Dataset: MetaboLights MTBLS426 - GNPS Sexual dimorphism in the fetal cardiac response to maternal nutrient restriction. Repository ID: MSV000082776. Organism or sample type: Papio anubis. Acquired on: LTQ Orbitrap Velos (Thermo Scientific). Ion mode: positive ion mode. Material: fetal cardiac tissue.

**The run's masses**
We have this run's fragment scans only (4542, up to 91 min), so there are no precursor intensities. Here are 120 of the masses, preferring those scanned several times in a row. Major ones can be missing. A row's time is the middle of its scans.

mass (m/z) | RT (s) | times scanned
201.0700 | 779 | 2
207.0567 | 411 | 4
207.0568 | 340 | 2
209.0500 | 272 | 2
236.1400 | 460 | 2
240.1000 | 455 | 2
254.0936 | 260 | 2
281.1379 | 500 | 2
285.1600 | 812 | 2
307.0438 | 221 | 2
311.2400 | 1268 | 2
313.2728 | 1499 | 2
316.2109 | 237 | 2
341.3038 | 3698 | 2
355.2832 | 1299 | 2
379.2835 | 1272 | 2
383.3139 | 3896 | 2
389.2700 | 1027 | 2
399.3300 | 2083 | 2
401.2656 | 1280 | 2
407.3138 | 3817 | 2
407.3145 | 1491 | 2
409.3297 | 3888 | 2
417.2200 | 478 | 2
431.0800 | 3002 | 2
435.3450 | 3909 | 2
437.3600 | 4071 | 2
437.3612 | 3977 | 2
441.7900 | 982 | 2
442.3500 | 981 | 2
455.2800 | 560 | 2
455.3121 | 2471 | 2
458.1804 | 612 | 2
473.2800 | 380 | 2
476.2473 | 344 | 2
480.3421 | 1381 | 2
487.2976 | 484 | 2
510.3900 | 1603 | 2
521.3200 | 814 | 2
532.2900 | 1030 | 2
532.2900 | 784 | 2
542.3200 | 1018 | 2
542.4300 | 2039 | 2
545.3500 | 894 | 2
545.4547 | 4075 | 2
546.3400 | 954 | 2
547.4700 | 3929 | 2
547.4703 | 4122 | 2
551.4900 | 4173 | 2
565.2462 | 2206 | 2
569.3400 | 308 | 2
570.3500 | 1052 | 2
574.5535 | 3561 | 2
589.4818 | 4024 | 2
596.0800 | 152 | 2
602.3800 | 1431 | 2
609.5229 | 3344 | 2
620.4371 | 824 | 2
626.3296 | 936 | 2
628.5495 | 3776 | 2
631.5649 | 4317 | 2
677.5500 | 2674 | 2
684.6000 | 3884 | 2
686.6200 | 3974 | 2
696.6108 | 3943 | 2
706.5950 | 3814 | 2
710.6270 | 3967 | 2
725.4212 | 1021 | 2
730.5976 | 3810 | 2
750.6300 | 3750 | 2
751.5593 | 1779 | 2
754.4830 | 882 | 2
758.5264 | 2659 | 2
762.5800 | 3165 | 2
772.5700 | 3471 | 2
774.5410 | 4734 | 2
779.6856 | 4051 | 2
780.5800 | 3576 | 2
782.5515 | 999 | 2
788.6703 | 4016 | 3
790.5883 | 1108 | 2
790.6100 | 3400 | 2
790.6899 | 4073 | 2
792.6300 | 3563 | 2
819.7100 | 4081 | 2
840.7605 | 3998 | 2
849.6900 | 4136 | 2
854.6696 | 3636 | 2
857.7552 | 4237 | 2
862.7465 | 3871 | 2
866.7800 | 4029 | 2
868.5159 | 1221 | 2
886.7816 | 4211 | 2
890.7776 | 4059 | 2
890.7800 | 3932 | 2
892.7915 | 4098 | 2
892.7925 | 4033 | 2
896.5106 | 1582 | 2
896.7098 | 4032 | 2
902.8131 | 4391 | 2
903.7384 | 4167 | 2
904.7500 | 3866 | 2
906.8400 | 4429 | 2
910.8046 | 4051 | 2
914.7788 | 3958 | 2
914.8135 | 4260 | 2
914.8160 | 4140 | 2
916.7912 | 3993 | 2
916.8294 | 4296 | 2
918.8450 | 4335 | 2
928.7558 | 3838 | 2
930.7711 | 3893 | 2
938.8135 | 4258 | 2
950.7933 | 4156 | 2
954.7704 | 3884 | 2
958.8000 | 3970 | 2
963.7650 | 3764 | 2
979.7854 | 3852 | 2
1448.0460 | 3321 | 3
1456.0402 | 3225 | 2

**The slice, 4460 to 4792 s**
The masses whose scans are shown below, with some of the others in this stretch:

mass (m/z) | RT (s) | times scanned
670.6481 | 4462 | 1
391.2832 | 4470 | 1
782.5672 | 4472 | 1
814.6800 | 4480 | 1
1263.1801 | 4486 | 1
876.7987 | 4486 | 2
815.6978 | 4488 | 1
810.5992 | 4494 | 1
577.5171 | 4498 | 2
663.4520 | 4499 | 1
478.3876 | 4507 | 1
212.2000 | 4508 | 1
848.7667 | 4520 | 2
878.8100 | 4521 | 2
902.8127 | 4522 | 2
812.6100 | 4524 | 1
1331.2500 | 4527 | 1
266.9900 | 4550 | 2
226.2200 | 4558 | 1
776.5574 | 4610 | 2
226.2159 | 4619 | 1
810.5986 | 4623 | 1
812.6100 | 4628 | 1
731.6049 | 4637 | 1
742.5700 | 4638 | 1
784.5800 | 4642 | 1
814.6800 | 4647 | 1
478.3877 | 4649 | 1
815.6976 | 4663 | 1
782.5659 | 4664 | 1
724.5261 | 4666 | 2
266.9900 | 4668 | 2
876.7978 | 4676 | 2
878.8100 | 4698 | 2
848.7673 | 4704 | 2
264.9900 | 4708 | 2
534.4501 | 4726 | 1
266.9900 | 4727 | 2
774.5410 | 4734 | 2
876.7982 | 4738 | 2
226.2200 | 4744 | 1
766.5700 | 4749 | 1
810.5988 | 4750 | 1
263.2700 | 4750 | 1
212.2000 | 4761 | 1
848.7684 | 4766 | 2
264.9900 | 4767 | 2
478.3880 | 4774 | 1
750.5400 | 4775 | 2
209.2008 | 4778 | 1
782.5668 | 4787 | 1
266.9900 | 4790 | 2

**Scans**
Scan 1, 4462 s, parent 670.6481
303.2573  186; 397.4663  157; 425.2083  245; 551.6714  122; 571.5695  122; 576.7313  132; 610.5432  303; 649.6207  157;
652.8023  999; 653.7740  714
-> Ion formula probably C45H84NO2+. This scan alone may not settle the call. Much of the strong signal is not assigned to this ion.

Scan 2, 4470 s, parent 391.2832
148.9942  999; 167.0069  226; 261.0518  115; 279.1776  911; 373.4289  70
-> Ion formula probably C24H39O4+. Much of the strong signal is not assigned to this ion.

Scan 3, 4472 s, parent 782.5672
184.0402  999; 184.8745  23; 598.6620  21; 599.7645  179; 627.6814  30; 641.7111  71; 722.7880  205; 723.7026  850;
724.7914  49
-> Ion formula probably C44H81NO8P+. This scan alone may not settle the call. Much of the strong signal is not assigned to this ion.

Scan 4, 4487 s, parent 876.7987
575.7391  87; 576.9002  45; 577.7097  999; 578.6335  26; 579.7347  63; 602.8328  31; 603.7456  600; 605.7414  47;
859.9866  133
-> Composition C55H106NO6+; not identified further. This scan alone may not settle the call.

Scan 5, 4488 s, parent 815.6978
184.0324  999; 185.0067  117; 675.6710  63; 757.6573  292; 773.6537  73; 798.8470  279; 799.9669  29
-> Ion formula probably C47H96N2O6P+.

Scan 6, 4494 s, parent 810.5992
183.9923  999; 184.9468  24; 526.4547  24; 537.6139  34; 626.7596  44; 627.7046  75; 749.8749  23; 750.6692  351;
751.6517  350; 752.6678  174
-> Ion formula probably C46H85NO8P+. Estimated probability 0.80. Class: Glycerophospholipids.
Annotated peaks:
  m/z 183.9923 C7H5O4P+•

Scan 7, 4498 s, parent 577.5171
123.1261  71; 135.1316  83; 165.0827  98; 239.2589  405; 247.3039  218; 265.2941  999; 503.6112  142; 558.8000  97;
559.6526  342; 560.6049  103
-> Composition C37H69O4+; not identified further. This scan alone may not settle the call. Much of the strong signal is not assigned to this ion.

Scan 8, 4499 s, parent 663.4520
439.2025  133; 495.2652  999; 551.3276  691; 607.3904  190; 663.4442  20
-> [M+H]+ of C42H63O4P, probably Tris(2,4-di-tert-butylphenyl)phosphate, CC(C)(C)c1ccc(OP(=O)(Oc2ccc(C(C)(C)C)cc2C(C)(C)C)Oc2ccc(C(C)(C)C)cc2C(C)(C)C)c(C(C)(C)C)c1. Estimated probability 0.80. Class: Organic phosphoric acids and derivatives.
Annotated peaks:
  m/z 607.3904 C38H56O4P+ (C4H8 lost)
  m/z 551.3276 C34H48O4P+
  m/z 495.2652 C30H40O4P+
  m/z 439.2025 C26H32O4P+
Structure candidates for C42H63O4P [M+H]+, most likely first:
  Tris(2,4-di-tert-butylphenyl)phosphate, CC(C)(C)c1ccc(OP(=O)(Oc2ccc(C(C)(C)C)cc2C(C)(C)C)Oc2ccc(C(C)(C)C)cc2C(C)(C)C)c(C(C)(C)C)c1: 0.80
  tris(3,5-ditert-butylphenyl) phosphate, CC(C)(C)c1cc(OP(=O)(Oc2cc(C(C)(C)C)cc(C(C)(C)C)c2)Oc2cc(C(C)(C)C)cc(C(C)(C)C)c2)cc(C(C)(C)C)c1: 0.04
  something else: 0.16

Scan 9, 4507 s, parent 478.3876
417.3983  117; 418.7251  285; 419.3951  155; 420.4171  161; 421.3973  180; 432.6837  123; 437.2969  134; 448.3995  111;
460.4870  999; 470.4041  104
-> Ion formula probably C29H52NO4+. Much of the strong signal is not assigned to this ion.

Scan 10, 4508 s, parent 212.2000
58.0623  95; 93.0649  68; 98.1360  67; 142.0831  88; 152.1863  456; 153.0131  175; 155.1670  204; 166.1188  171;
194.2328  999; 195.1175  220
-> Ion formula probably C13H26NO+. This scan alone may not settle the call. Much of the strong signal is not assigned to this ion.

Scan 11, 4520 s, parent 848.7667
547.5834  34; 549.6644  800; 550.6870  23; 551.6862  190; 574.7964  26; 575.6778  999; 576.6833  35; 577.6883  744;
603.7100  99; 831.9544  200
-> Ion formula probably C53H102NO6+.

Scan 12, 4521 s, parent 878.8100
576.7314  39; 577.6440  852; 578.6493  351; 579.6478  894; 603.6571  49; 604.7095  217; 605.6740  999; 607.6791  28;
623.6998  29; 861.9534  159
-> Composition C55H108NO6+; not identified further. This scan alone may not settle the call.

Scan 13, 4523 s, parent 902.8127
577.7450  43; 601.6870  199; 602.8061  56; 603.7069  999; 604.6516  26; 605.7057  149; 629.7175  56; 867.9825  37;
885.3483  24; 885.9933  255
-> Composition C57H108NO6+; not identified further.

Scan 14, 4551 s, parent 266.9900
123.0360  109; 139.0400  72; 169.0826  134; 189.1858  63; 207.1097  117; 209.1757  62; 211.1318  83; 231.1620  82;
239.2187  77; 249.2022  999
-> Likely inorganic or metal-containing ion. This scan alone may not settle the call. Estimated probability 0.78.

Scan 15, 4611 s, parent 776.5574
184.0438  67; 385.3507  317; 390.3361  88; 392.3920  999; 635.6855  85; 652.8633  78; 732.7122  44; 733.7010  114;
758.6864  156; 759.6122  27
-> Composition C45H79NO7P+; not identified further. This scan alone may not settle the call.

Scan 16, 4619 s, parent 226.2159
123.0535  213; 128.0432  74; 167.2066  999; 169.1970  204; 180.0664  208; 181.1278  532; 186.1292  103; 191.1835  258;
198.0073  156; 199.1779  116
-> Ion formula probably C14H28NO+. This scan alone may not settle the call. Much of the strong signal is not assigned to this ion.

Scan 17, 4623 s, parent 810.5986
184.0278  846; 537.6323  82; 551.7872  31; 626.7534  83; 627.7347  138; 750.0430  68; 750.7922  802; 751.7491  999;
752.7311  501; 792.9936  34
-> Composition C46H85NO8P+; not identified further. Much of the strong signal is not assigned to this ion.

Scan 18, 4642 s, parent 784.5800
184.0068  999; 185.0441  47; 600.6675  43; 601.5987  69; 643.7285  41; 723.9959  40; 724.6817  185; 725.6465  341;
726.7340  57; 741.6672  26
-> Ion formula probably C44H83NO8P+. This scan alone may not settle the call. Estimated probability 0.53.
Annotated peaks:
  m/z 185.0441 C8H9O5+

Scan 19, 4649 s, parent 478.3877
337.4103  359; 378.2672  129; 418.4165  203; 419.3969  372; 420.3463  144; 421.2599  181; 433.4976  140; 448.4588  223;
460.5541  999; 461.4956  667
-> Ion formula probably C29H52NO4+. Much of the strong signal is not assigned to this ion.

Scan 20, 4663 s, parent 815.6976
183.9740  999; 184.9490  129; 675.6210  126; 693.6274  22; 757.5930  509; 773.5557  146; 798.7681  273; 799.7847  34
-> Ion formula probably C47H96N2O6P+.

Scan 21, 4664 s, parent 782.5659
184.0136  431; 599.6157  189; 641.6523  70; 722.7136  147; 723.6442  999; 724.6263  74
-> Ion formula probably C44H81NO8P+. Much of the strong signal is not assigned to this ion.

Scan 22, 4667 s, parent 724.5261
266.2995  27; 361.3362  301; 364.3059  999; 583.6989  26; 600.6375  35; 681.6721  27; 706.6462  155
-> Composition C41H75NO7P+; not identified further. This scan alone may not settle the call.

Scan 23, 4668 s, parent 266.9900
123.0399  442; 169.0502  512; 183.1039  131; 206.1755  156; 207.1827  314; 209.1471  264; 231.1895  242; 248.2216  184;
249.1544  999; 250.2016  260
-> Likely inorganic or metal-containing ion. This scan alone may not settle the call. Estimated probability 0.78.

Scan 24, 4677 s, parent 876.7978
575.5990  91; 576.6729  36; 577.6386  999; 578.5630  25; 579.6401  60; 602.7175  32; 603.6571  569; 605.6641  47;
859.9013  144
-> Composition C55H106NO6+; not identified further. This scan alone may not settle the call.

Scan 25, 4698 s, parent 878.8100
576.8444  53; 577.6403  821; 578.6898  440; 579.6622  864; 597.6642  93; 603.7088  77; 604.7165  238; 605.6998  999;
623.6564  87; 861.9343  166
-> Composition C55H108NO6+; not identified further. This scan alone may not settle the call.

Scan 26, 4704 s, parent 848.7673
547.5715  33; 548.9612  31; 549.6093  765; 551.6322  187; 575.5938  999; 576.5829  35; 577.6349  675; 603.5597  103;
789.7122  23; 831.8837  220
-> Ion formula probably C53H102NO6+.

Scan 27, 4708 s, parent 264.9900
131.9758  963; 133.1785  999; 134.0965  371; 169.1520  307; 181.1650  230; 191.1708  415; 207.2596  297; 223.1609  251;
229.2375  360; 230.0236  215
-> Likely inorganic or metal-containing ion. This scan alone may not settle the call. Estimated probability 0.78.

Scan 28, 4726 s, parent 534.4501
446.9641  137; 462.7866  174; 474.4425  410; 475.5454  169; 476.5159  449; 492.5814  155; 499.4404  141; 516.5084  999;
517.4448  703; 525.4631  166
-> Ion formula probably C33H60NO4+. Much of the strong signal is not assigned to this ion.

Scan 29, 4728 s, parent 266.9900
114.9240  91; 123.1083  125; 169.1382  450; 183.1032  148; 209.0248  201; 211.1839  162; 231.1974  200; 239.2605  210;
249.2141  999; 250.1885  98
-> Likely inorganic or metal-containing ion. This scan alone may not settle the call. Estimated probability 0.78.

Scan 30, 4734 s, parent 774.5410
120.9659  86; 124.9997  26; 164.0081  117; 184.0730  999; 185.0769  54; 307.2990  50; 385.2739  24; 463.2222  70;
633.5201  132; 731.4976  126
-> Ion formula probably C45H77NO7P+. This scan alone may not settle the call. Estimated probability 0.70.
Annotated peaks:
  m/z 731.4976 C43H72O7P+ (C2H5N lost)
  m/z 463.2222 C25H36O6P+
  m/z 307.2990 C21H39O+
  m/z 184.0730 C5H15NO4P+

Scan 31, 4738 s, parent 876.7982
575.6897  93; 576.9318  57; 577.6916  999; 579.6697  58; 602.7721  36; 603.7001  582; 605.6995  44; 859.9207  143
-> Composition C55H106NO6+; not identified further. This scan alone may not settle the call.

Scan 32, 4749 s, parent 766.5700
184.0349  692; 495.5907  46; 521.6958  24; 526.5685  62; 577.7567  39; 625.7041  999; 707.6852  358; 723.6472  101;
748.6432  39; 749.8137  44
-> Ion formula probably C44H81NO7P+. Much of the strong signal is not assigned to this ion.

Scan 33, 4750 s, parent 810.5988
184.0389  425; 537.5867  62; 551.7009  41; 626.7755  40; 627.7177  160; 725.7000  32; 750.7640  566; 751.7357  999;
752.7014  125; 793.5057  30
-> Ion formula probably C46H85NO8P+. Much of the strong signal is not assigned to this ion.

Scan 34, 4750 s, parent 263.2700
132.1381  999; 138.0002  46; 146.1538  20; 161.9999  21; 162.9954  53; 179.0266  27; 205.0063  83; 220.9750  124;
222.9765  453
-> Ion formula probably C14H35N2O2+. Estimated probability 0.81.
Annotated peaks:
  m/z 132.1381 C7H18NO+

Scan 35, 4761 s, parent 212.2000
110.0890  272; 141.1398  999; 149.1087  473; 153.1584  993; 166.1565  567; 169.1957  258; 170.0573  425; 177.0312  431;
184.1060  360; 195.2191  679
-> Ion formula probably C13H26NO+. This scan alone may not settle the call. Much of the strong signal is not assigned to this ion.

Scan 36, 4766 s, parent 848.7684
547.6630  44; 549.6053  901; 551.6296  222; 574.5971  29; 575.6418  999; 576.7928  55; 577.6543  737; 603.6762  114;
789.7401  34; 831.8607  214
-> Ion formula probably C53H102NO6+.

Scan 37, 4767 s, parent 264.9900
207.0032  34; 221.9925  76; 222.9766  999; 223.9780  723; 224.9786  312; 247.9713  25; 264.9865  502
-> Likely inorganic or metal-containing ion. Estimated probability 0.80.

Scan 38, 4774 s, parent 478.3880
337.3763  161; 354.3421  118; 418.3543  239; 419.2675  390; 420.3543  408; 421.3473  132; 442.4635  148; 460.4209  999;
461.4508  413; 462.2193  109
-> Ion formula probably C29H52NO4+. Much of the strong signal is not assigned to this ion.

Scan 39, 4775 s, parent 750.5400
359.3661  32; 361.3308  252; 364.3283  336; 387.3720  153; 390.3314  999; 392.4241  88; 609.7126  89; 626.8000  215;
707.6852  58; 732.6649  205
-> Composition C43H77NO7P+; not identified further. This scan alone may not settle the call.

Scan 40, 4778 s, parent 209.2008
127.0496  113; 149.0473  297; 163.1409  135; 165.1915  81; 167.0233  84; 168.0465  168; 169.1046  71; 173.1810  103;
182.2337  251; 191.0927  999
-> Ion formula probably C13H25N2+. This scan alone may not settle the call. Much of the strong signal is not assigned to this ion.

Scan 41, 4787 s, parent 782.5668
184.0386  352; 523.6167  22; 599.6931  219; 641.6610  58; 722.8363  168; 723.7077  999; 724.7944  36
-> Ion formula probably C44H81NO8P+. Much of the strong signal is not assigned to this ion.

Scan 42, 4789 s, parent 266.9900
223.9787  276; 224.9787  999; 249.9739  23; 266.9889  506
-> Likely inorganic or metal-containing ion. Estimated probability 0.80.

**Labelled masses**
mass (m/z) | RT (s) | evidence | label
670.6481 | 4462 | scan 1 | tentatively C45H84NO2+ (the spectrum may be mixed)
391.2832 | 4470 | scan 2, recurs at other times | tentatively C24H39O4+ (the spectrum may be mixed) (perhaps background, or a peak's tail)
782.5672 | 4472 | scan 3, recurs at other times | tentatively C44H81NO8P+ (the spectrum may be mixed) (perhaps background, or a peak's tail)
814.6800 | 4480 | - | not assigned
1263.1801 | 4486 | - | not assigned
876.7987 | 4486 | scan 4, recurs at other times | probably C55H106NO6+ (perhaps background, or a peak's tail)
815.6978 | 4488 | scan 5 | tentatively C47H96N2O6P+
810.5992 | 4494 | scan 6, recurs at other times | tentatively C46H85NO8P+ (perhaps background, or a peak's tail)
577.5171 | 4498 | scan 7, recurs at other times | probably C37H69O4+ (the spectrum may be mixed) (perhaps background, or a peak's tail)
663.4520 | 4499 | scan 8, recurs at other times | likely Tris(2,4-di-tert-butylphenyl)phosphate, C42H63O4P [M+H]+, usually a lab contaminant (perhaps background, or a peak's tail)
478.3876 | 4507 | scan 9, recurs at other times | tentatively C29H52NO4+ (the spectrum may be mixed) (perhaps background, or a peak's tail)
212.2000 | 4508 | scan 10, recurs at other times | tentatively C13H26NO+ (the spectrum may be mixed) (perhaps background, or a peak's tail)
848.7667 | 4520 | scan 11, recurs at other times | tentatively C53H102NO6+ (perhaps background, or a peak's tail)
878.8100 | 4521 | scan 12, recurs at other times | probably C55H108NO6+ (perhaps background, or a peak's tail)
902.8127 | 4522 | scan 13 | probably C57H108NO6+
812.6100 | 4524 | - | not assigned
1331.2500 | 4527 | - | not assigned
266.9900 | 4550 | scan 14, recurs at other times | probably an inorganic or metal-containing ion (perhaps background, or a peak's tail)
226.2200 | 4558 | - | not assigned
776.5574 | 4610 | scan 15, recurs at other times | probably C45H79NO7P+ (perhaps background, or a peak's tail)
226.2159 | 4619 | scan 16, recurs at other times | tentatively C14H28NO+ (the spectrum may be mixed) (perhaps background, or a peak's tail)
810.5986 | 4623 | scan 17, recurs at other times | probably C46H85NO8P+ (the spectrum may be mixed) (perhaps background, or a peak's tail)
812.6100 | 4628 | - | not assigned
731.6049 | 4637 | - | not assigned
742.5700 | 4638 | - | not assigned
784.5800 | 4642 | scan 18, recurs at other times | tentatively C44H83NO8P+ (perhaps background, or a peak's tail)
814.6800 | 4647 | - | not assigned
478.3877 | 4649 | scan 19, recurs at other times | tentatively C29H52NO4+ (the spectrum may be mixed) (perhaps background, or a peak's tail)
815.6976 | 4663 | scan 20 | tentatively C47H96N2O6P+
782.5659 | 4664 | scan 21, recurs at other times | tentatively C44H81NO8P+ (the spectrum may be mixed) (perhaps background, or a peak's tail)
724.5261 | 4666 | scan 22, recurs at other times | probably C41H75NO7P+ (perhaps background, or a peak's tail)
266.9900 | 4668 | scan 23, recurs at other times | probably an inorganic or metal-containing ion (perhaps background, or a peak's tail)
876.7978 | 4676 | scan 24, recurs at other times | probably C55H106NO6+ (perhaps background, or a peak's tail)
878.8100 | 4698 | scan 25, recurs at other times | probably C55H108NO6+ (perhaps background, or a peak's tail)
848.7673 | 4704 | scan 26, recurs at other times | tentatively C53H102NO6+ (perhaps background, or a peak's tail)
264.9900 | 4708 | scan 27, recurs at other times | probably an inorganic or metal-containing ion (perhaps background, or a peak's tail)
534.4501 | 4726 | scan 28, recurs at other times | tentatively C33H60NO4+ (the spectrum may be mixed) (perhaps background, or a peak's tail)
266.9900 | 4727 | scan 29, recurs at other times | probably an inorganic or metal-containing ion (perhaps background, or a peak's tail)
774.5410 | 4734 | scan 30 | tentatively C45H77NO7P+
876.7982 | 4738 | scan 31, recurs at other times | probably C55H106NO6+ (perhaps background, or a peak's tail)
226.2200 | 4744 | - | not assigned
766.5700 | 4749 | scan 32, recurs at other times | tentatively C44H81NO7P+ (the spectrum may be mixed) (perhaps background, or a peak's tail)
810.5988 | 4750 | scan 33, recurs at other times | tentatively C46H85NO8P+ (the spectrum may be mixed) (perhaps background, or a peak's tail)
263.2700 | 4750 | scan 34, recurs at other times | tentatively C14H35N2O2+ (perhaps background, or a peak's tail)
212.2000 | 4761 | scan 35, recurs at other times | tentatively C13H26NO+ (the spectrum may be mixed) (perhaps background, or a peak's tail)
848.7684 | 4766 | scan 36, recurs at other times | tentatively C53H102NO6+ (perhaps background, or a peak's tail)
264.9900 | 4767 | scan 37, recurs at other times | probably an inorganic or metal-containing ion (perhaps background, or a peak's tail)
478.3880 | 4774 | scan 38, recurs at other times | tentatively C29H52NO4+ (the spectrum may be mixed) (perhaps background, or a peak's tail)
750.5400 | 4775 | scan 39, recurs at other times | probably C43H77NO7P+ (perhaps background, or a peak's tail)
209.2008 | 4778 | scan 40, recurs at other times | tentatively C13H25N2+ (the spectrum may be mixed) (perhaps background, or a peak's tail)
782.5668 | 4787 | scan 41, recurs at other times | tentatively C44H81NO8P+ (the spectrum may be mixed) (perhaps background, or a peak's tail)
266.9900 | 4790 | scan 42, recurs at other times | probably an inorganic or metal-containing ion (perhaps background, or a peak's tail)